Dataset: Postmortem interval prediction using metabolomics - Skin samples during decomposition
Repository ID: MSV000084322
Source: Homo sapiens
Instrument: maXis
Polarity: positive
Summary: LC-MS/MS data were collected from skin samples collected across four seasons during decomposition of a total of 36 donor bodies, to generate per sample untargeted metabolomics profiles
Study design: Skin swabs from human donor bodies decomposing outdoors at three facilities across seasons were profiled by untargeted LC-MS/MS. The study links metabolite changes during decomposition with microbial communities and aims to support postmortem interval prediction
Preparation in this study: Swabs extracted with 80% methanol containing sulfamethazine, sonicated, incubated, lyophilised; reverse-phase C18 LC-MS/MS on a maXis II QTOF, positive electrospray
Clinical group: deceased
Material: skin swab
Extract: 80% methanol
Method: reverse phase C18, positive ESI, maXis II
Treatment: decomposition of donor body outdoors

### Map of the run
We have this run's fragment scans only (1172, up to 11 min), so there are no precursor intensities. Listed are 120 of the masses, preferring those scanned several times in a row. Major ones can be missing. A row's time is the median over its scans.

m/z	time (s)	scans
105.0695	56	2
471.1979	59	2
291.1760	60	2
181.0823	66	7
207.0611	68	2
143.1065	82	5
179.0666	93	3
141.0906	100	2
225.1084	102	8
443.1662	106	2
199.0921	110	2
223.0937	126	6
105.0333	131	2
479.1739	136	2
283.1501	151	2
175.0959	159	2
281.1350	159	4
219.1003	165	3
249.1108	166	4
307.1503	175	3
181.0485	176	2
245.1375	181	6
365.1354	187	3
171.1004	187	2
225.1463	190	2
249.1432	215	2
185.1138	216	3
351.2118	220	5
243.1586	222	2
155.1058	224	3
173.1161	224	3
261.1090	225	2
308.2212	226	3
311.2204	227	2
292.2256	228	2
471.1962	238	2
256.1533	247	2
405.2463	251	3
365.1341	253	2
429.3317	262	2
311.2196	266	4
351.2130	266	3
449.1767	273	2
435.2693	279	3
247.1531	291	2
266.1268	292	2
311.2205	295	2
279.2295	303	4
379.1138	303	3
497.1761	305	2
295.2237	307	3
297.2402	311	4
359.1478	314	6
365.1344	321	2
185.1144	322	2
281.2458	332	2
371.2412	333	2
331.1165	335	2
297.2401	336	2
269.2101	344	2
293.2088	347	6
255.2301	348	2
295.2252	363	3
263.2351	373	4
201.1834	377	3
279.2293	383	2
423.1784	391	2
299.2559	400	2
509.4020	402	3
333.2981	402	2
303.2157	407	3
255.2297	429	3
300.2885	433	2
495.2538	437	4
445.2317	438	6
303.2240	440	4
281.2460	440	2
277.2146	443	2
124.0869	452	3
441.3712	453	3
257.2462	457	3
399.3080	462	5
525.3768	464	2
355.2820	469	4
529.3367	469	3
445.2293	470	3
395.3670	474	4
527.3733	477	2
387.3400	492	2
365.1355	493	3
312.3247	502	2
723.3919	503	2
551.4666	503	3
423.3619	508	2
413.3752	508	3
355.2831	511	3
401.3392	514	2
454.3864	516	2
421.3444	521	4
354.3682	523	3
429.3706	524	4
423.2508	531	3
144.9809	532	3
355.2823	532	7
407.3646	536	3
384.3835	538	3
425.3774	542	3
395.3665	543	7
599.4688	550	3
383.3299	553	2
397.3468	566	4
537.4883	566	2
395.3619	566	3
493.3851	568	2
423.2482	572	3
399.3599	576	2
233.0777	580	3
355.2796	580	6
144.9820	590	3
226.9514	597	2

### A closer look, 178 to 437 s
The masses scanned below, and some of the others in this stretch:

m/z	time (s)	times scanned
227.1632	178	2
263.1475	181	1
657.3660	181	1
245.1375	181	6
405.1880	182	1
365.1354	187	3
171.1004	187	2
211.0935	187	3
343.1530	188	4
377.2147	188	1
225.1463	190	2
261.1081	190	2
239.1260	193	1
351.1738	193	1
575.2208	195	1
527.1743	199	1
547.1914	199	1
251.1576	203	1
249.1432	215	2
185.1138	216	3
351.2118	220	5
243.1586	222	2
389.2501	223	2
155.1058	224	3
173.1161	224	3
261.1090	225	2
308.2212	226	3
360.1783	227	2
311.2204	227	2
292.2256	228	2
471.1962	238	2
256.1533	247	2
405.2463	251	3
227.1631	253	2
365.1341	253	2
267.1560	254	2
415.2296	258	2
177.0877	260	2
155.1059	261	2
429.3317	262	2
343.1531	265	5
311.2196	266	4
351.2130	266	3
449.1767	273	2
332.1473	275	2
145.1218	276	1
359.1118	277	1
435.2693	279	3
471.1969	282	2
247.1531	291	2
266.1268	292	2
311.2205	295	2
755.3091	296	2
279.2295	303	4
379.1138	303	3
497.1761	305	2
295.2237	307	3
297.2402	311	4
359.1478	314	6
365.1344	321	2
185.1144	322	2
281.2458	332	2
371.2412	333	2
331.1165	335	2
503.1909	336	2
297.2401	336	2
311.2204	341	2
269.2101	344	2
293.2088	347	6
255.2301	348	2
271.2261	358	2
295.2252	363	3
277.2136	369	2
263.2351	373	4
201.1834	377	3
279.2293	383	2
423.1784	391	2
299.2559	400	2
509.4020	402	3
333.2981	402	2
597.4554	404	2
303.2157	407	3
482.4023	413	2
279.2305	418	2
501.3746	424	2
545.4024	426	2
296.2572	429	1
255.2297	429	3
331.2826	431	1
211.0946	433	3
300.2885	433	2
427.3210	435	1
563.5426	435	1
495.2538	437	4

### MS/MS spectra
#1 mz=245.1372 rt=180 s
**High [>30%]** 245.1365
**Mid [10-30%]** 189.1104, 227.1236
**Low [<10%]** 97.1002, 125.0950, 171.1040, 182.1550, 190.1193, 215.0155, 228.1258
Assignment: Composition C12H21O5+; not identified further. This scan alone may not settle the call. Estimated probability 0.97.
Assigned peaks: 245.1365: C12H21O5+ (precursor); 189.1104: C9H17O4+; 125.0950: C8H13O+; 97.1002: C7H13+

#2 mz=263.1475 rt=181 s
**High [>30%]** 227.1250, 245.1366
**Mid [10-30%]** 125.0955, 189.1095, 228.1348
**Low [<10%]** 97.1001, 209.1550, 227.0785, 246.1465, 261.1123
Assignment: Ion C12H23O6+, likely [M+H]+ of C12H22O6; structure open. This scan alone may not settle the call. Estimated probability 0.93.
Assigned peaks: 245.1366: C12H21O5+; 125.0955: C8H13O+; 97.1001: C7H13+

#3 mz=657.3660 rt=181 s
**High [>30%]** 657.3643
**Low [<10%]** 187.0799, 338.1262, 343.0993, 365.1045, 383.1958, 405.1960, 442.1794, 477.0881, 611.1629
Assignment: Composition C28H58NaO15+; not identified further. Another ion of the same compound would help confirm this.

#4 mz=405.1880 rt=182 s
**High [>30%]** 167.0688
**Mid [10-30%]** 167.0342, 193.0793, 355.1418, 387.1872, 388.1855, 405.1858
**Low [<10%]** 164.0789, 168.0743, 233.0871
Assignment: Composition C22H29O7+; not identified further. This scan alone may not settle the call. Estimated probability 0.91.
Candidates, with the chance of each: 5,5'-Dimethoxysecoisolariciresinol, COc1cc(CC(CO)C(CO)Cc2cc(OC)c(O)c(OC)c2)cc(OC)c1O as [M+H-H2O]+: 0.15; COc1cc(CCC(=O)c2c(O)cc(O)c(CCC(C)C)c2O)cc(OC)c1O as [M+H]+: 0.05; not listed: 0.80
Assigned peaks: 167.0688: C9H11O3+; 167.0342: C8H7O4+

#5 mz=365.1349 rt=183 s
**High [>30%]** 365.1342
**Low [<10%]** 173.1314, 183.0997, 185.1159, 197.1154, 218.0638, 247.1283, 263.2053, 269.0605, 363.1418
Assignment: Tentative composition C20H22NaO5+. Another ion of the same compound would help confirm this.

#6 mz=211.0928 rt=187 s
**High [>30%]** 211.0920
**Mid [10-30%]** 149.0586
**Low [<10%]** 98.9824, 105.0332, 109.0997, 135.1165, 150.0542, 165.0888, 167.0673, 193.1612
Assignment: Candidate ion formulas, none certain: C9H16NaO4+, score 0.10.

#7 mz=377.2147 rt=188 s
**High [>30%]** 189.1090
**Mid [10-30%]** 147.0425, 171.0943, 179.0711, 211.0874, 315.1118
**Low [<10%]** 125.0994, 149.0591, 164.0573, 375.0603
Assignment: Composition C18H33O8+; not identified further. Another ion of the same compound would help confirm this. Much of the strong signal is not assigned to this ion.

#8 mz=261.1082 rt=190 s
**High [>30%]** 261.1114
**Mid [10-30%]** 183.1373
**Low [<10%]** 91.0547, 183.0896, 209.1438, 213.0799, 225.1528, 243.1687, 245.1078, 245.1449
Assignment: Composition C13H18NaO4+; not identified further. Another ion of the same compound would help confirm this.

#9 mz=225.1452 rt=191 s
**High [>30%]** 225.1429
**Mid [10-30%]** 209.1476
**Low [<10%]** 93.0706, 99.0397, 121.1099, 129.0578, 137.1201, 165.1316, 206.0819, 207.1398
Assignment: Fragments with one fitting formula: 93.0706 C7H9+.

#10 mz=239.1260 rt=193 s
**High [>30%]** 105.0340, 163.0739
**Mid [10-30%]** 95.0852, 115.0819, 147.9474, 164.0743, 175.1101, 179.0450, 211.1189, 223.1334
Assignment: Ion C13H19O4+, likely [M+H]+ of C13H18O4; structure open. This scan alone may not settle the call. Estimated probability 0.93.
Candidates for C13H18O4 [M+H]+, with the chance of each: 1-(2-hydroxypropoxy)propan-2-yl benzoate, CC(O)COCC(C)OC(=O)c1ccccc1: 0.17; 1-(1-hydroxypropan-2-yloxy)propan-2-yl benzoate, CC(CO)OCC(C)OC(=O)c1ccccc1: 0.08; 2-(2-hydroxypropoxy)propyl benzoate, CC(O)COC(C)COC(=O)c1ccccc1: 0.08; 3-(3-hydroxypropoxy)propyl benzoate, O=C(OCCCOCCCO)c1ccccc1: 0.05; 2-(1-hydroxypropan-2-yloxy)propyl benzoate, CC(CO)OC(C)COC(=O)c1ccccc1: 0.04; not listed: 0.58
Assigned peaks: 175.1101: C12H15O+; 163.0739: C10H11O2+; 105.0340: C7H5O+; 95.0852: C7H11+

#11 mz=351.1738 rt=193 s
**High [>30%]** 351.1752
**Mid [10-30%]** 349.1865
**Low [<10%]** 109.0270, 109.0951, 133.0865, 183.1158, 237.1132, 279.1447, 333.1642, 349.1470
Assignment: Losses from the precursor: H2O to 333.1642.

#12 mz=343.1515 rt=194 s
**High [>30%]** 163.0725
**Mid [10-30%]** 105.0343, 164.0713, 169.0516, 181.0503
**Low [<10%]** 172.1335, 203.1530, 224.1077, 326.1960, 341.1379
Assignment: Composition C20H23O5+; not identified further. This scan alone may not settle the call. Much of the strong signal is not assigned to this ion.

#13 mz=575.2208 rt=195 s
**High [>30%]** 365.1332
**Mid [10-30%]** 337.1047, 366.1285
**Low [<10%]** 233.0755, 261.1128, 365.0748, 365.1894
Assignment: Ion C31H36NaO9+, likely [M+Na]+ of C31H36O9; structure open. This scan alone may not settle the call. Estimated probability 0.73.
Assigned peaks: 365.1332: C20H22NaO5+

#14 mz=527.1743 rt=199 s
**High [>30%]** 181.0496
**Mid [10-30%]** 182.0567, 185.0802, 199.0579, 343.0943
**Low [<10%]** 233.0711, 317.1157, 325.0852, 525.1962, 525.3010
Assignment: Ion C24H31O13+, likely [M+H]+ of C24H30O13; structure open. Estimated probability 0.78.
Candidates for C24H30O13 [M+H]+, with the chance of each: COc1cc(C(=O)OCC2OC(Oc3cc(OC)c(OC)c(OC)c3)C(O)C(O)C2O)cc(OC)c1O: 0.18; COc1cc(OC)c(OC2OC(COC(=O)c3cc(OC)c(O)c(OC)c3)C(O)C(O)C2O)c(OC)c1 (in silico): 0.03; not listed: 0.79
Assigned peaks: 317.1157: C21H17O3+; 185.0802: C9H13O4+; 181.0496: C9H9O4+

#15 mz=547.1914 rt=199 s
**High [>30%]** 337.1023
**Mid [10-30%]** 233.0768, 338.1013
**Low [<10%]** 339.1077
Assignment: Candidate ion formulas, none certain: C26H31N2O11+, score 0.11.

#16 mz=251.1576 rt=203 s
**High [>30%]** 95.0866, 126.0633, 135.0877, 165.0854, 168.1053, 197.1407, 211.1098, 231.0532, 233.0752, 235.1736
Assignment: Fragments with one fitting formula: 95.0866 C7H11+. Candidate ion formulas, none certain: C10H23N2O5+, score 0.19.

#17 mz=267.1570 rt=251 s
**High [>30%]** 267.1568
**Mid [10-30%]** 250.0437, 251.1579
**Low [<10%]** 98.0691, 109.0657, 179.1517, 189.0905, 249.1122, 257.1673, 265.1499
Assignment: Tentative composition C15H23O4+. This scan alone may not settle the call.

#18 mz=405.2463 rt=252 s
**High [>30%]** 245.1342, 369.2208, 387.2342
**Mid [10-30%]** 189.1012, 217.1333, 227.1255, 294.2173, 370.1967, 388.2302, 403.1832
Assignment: Likely cobiprostone, CCC(C)CC(F)(F)C1(O)CCC2C(CC(=O)C2CCCCCCC(=O)O)O1 (C21H34F2O5, [M+H]+). Estimated probability 0.83.
Candidates for C21H34F2O5 [M+H]+, with the chance of each: cobiprostone, CCC(C)CC(F)(F)C1(O)CCC2C(CC(=O)C2CCCCCCC(=O)O)O1: 0.83; not listed: 0.17
Assigned peaks: 387.2342: C21H33F2O4+; 369.2208: C21H31F2O3+; 245.1342: C13H19F2O2+

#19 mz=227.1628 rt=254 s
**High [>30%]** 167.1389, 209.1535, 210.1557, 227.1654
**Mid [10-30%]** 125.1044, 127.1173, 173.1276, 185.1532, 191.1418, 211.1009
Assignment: Tentative composition C13H23O3+. Estimated probability 0.80.
Assigned peaks: 227.1654: C13H23O3+ (precursor); 209.1535: C13H21O2+; 191.1418: C13H19O+; 185.1532: C11H21O2+

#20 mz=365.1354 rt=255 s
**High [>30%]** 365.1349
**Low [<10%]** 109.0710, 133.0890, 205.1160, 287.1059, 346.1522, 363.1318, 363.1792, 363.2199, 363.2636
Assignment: Composition C20H22NaO5+; not identified further. Another ion of the same compound would help confirm this.

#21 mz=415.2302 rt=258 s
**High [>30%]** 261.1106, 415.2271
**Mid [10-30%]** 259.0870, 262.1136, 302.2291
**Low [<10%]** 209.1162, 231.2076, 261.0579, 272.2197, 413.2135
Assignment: Tentative composition C21H35O8+. Another ion of the same compound would help confirm this. Much of the strong signal is not assigned to this ion.

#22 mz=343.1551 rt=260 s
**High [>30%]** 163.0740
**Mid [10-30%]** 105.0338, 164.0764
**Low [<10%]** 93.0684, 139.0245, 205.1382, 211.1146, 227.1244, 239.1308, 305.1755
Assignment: Tentatively Di(propylene glycol) dibenzoate, CC(COCC(C)OC(=O)c1ccccc1)OC(=O)c1ccccc1 (C20H22O5, [M+H]+). This scan alone may not settle the call. Estimated probability 0.59.
Candidates for C20H22O5 [M+H]+, with the chance of each: Di(propylene glycol) dibenzoate, CC(COCC(C)OC(=O)c1ccccc1)OC(=O)c1ccccc1: 0.59; 2-(2-benzoyloxypropoxy)propyl benzoate, CC(COC(=O)c1ccccc1)OCC(C)OC(=O)c1ccccc1: 0.09; 3-(3-benzoyloxypropoxy)propyl benzoate, O=C(OCCCOCCCOC(=O)c1ccccc1)c1ccccc1: 0.05; not listed: 0.27
Assigned peaks: 163.0740: C10H11O2+; 105.0338: C7H5O+

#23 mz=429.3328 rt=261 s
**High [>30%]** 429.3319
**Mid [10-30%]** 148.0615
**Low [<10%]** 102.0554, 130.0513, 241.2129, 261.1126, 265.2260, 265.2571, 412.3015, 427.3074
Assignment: Tentative composition C23H45N2O5+. This scan alone may not settle the call. Estimated probability 0.76.
Assigned peaks: 429.3319: C23H45N2O5+ (precursor); 412.3015: C23H42NO5+; 265.2260: C16H29N2O+; 148.0615: C5H10NO4+; 130.0513: C5H8NO3+; 102.0554: C4H8NO2+

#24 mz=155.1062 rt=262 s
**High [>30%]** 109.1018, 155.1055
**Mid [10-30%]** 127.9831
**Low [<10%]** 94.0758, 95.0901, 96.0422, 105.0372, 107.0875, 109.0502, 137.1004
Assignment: Ion C9H15O2+, likely [M+H]+ of C9H14O2; structure open. This scan alone may not settle the call. Estimated probability 0.92.
Candidates for C9H14O2 [M+H]+, with the chance of each: 2-nonen-4-olide, CCCCCC1C=CC(=O)O1: 0.39; 2-butan-2-yl-2,3-dihydropyran-6-one, CCC(C)C1CC=CC(=O)O1: 0.05; 2-butyl-3-methyl-2H-furan-5-one, CCCCC1OC(=O)C=C1C: 0.03; not listed: 0.53
Assigned peaks: 155.1055: C9H15O2+ (precursor); 109.1018: C8H13+

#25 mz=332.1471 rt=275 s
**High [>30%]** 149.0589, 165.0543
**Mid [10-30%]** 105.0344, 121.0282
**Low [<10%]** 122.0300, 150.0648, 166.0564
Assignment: Tentative composition C18H22NO5+. This scan alone may not settle the call. Estimated probability 0.81.
Assigned peaks: 165.0543: C9H9O3+; 149.0589: C9H9O2+; 121.0282: C7H5O2+; 105.0344: C7H5O+

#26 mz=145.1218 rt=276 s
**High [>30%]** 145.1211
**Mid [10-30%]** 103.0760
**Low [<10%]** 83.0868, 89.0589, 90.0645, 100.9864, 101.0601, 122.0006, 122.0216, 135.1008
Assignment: Ion C8H17O2+, likely [M+H]+ of C8H16O2; structure open. Estimated probability 0.89.
Candidates for C8H16O2 [M+H]+, with the chance of each: Methyl heptanoate, CCCCCCC(=O)OC: 0.38; octanoate, CCCCCCCC(=O)O: 0.12; 2-Ethylhexanoic acid, CCCCC(CC)C(=O)O: 0.05; not listed: 0.45
Assigned peaks: 145.1211: C8H17O2+ (precursor); 103.0760: C5H11O2+; 101.0601: C5H9O2+; 83.0868: C6H11+

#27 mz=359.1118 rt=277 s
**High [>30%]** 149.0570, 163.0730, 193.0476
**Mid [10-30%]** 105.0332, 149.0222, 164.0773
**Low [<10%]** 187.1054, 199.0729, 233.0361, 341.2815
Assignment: Tentative composition C19H19O7+. Estimated probability 0.63.
Candidates for C19H18O7 [M+H]+, with the chance of each: O=C(OCCO)c1ccc(C(=O)OCCOC(=O)c2ccccc2)cc1: 0.14; COC(=O)c1ccc(COC(=O)c2cc(OC)c3c(c2)OCCO3)cc1: 0.04; not listed: 0.82
Assigned peaks: 193.0476: C10H9O4+; 149.0222: C8H5O3+; 105.0332: C7H5O+

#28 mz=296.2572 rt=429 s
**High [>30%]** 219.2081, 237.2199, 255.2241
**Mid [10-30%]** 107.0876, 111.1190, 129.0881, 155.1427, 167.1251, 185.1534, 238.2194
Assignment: Tentative composition C18H34NO2+. Much of the strong signal is not assigned to this ion.

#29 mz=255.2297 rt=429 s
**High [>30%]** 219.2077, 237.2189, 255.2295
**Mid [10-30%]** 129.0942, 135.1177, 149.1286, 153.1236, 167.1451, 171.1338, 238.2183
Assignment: Composition C16H31O2+; not identified further. This scan alone may not settle the call.

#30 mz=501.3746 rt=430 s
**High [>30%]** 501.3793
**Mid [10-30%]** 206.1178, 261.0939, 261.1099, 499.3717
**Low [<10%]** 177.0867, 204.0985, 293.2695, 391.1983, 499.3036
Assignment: Tentative composition C26H54NaO7+. Another ion of the same compound would help confirm this.

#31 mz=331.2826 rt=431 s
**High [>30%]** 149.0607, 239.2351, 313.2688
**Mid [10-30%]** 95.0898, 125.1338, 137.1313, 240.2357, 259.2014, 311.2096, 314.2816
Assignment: Ion C19H39O4+, likely [M+H]+ of C19H38O4; structure open.

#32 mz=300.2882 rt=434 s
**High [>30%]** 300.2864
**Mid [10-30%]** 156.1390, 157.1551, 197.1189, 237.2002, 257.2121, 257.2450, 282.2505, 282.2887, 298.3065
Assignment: Composition C18H38NO2+; not identified further.

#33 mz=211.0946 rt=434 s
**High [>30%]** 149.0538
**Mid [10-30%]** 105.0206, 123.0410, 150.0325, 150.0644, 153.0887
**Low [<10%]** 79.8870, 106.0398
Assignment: Composition C11H15O4+; not identified further. This scan alone may not settle the call. Much of the strong signal is not assigned to this ion.

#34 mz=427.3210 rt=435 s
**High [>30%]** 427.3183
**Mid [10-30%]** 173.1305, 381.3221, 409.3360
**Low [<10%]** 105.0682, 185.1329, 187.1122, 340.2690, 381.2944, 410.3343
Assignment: Tentative composition C28H43O3+. This scan alone may not settle the call.

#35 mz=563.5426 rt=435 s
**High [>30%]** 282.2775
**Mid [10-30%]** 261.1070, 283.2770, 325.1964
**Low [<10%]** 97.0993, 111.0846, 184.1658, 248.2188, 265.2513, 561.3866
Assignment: Composition C36H71N2O2+; not identified further. This scan alone may not settle the call. Estimated probability 0.96.
Assigned peaks: 283.2770: C17H35N2O+; 282.2775: C18H36NO+; 265.2513: C18H33O+

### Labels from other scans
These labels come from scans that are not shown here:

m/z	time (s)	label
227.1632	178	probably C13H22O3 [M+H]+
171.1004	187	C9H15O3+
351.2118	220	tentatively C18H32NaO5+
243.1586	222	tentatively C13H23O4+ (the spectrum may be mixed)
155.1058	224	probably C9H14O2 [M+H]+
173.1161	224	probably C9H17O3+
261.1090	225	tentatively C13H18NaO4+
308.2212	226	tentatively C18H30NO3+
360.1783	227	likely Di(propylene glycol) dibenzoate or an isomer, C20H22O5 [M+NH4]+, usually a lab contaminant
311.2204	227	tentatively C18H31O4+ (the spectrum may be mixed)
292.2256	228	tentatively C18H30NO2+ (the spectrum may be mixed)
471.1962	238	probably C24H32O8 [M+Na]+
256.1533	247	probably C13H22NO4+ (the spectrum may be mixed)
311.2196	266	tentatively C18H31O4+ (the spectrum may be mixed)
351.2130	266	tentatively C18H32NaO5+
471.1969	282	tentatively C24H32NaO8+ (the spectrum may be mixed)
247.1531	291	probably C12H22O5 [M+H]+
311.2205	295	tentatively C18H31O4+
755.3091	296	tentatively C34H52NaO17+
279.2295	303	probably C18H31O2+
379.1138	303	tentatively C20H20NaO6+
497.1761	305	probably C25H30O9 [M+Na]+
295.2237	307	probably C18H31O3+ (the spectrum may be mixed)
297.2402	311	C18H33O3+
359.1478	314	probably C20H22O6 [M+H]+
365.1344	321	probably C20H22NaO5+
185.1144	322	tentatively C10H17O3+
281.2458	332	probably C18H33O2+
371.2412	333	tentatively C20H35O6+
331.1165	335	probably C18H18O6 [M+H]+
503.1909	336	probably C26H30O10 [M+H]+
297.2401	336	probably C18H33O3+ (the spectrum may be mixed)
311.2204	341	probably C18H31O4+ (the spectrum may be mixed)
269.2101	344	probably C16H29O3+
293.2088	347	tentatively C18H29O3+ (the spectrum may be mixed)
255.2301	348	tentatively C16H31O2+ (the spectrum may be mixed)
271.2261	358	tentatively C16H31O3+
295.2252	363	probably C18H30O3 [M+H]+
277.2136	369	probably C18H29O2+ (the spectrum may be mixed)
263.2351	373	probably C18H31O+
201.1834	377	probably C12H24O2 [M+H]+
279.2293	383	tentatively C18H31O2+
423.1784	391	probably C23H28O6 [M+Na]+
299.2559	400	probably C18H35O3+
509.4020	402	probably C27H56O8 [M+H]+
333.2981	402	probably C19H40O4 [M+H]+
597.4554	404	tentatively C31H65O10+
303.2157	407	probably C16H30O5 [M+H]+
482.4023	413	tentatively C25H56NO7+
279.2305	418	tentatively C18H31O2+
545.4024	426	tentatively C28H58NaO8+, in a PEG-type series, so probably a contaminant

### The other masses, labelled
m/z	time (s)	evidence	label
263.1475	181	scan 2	probably C12H22O6 [M+H]+
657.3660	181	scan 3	probably C28H58NaO15+
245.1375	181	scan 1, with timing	probably [M+H-H2O]+ of the molecule that gives 263.1475 (C12H22O6)
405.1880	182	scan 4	probably C22H29O7+
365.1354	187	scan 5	tentatively C20H22NaO5+
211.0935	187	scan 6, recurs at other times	unknown (perhaps background, or a peak's tail)
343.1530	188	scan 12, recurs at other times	probably C20H23O5+ (the spectrum may be mixed) (perhaps background, or a peak's tail)
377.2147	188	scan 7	probably C18H33O8+ (the spectrum may be mixed)
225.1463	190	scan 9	unknown
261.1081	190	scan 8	probably C13H18NaO4+
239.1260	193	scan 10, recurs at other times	probably C13H18O4 [M+H]+ (perhaps background, or a peak's tail)
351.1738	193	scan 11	unknown
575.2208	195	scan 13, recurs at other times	probably C31H36O9 [M+Na]+ (perhaps background, or a peak's tail)
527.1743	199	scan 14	probably C24H30O13 [M+H]+
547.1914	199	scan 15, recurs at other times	unknown (perhaps background, or a peak's tail)
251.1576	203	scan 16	unknown
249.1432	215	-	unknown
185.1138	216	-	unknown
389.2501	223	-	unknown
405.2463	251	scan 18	likely cobiprostone, C21H34F2O5 [M+H]+
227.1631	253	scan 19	tentatively C13H23O3+
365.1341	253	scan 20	probably C20H22NaO5+
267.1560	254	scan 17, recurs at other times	tentatively C15H23O4+ (perhaps background, or a peak's tail)
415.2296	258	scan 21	tentatively C21H35O8+ (the spectrum may be mixed)
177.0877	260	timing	probably [M+Na]+ of the molecule that gives 155.1059 (C9H14O2)
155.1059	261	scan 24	probably C9H14O2 [M+H]+
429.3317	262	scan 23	tentatively C23H45N2O5+
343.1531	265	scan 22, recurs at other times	tentatively Di(propylene glycol) dibenzoate, C20H22O5 [M+H]+, usually a lab contaminant (perhaps background, or a peak's tail)
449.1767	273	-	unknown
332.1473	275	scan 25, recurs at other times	tentatively C18H22NO5+ (perhaps background, or a peak's tail)
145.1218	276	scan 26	probably C8H16O2 [M+H]+
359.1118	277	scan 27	tentatively C19H19O7+
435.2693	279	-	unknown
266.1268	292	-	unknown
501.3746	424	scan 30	tentatively C26H54NaO7+, in a PEG-type series, so probably a contaminant
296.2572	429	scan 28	tentatively C18H34NO2+ (the spectrum may be mixed)
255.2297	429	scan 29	probably C16H31O2+
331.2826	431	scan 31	probably C19H38O4 [M+H]+
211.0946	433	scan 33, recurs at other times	probably C11H15O4+ (the spectrum may be mixed) (perhaps background, or a peak's tail)
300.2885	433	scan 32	probably C18H38NO2+
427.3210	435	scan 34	tentatively C28H43O3+
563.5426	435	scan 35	probably C36H71N2O2+
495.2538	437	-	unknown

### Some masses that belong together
- At 181 s, 2 masses probably come from one molecule, C12H22O6: 263.1475 [M+H]+ and 245.1375 [M+H-H2O]+.
- At 261 s, 2 masses probably come from one molecule, C9H14O2: 155.1059 [M+H]+ and 177.0877 [M+Na]+.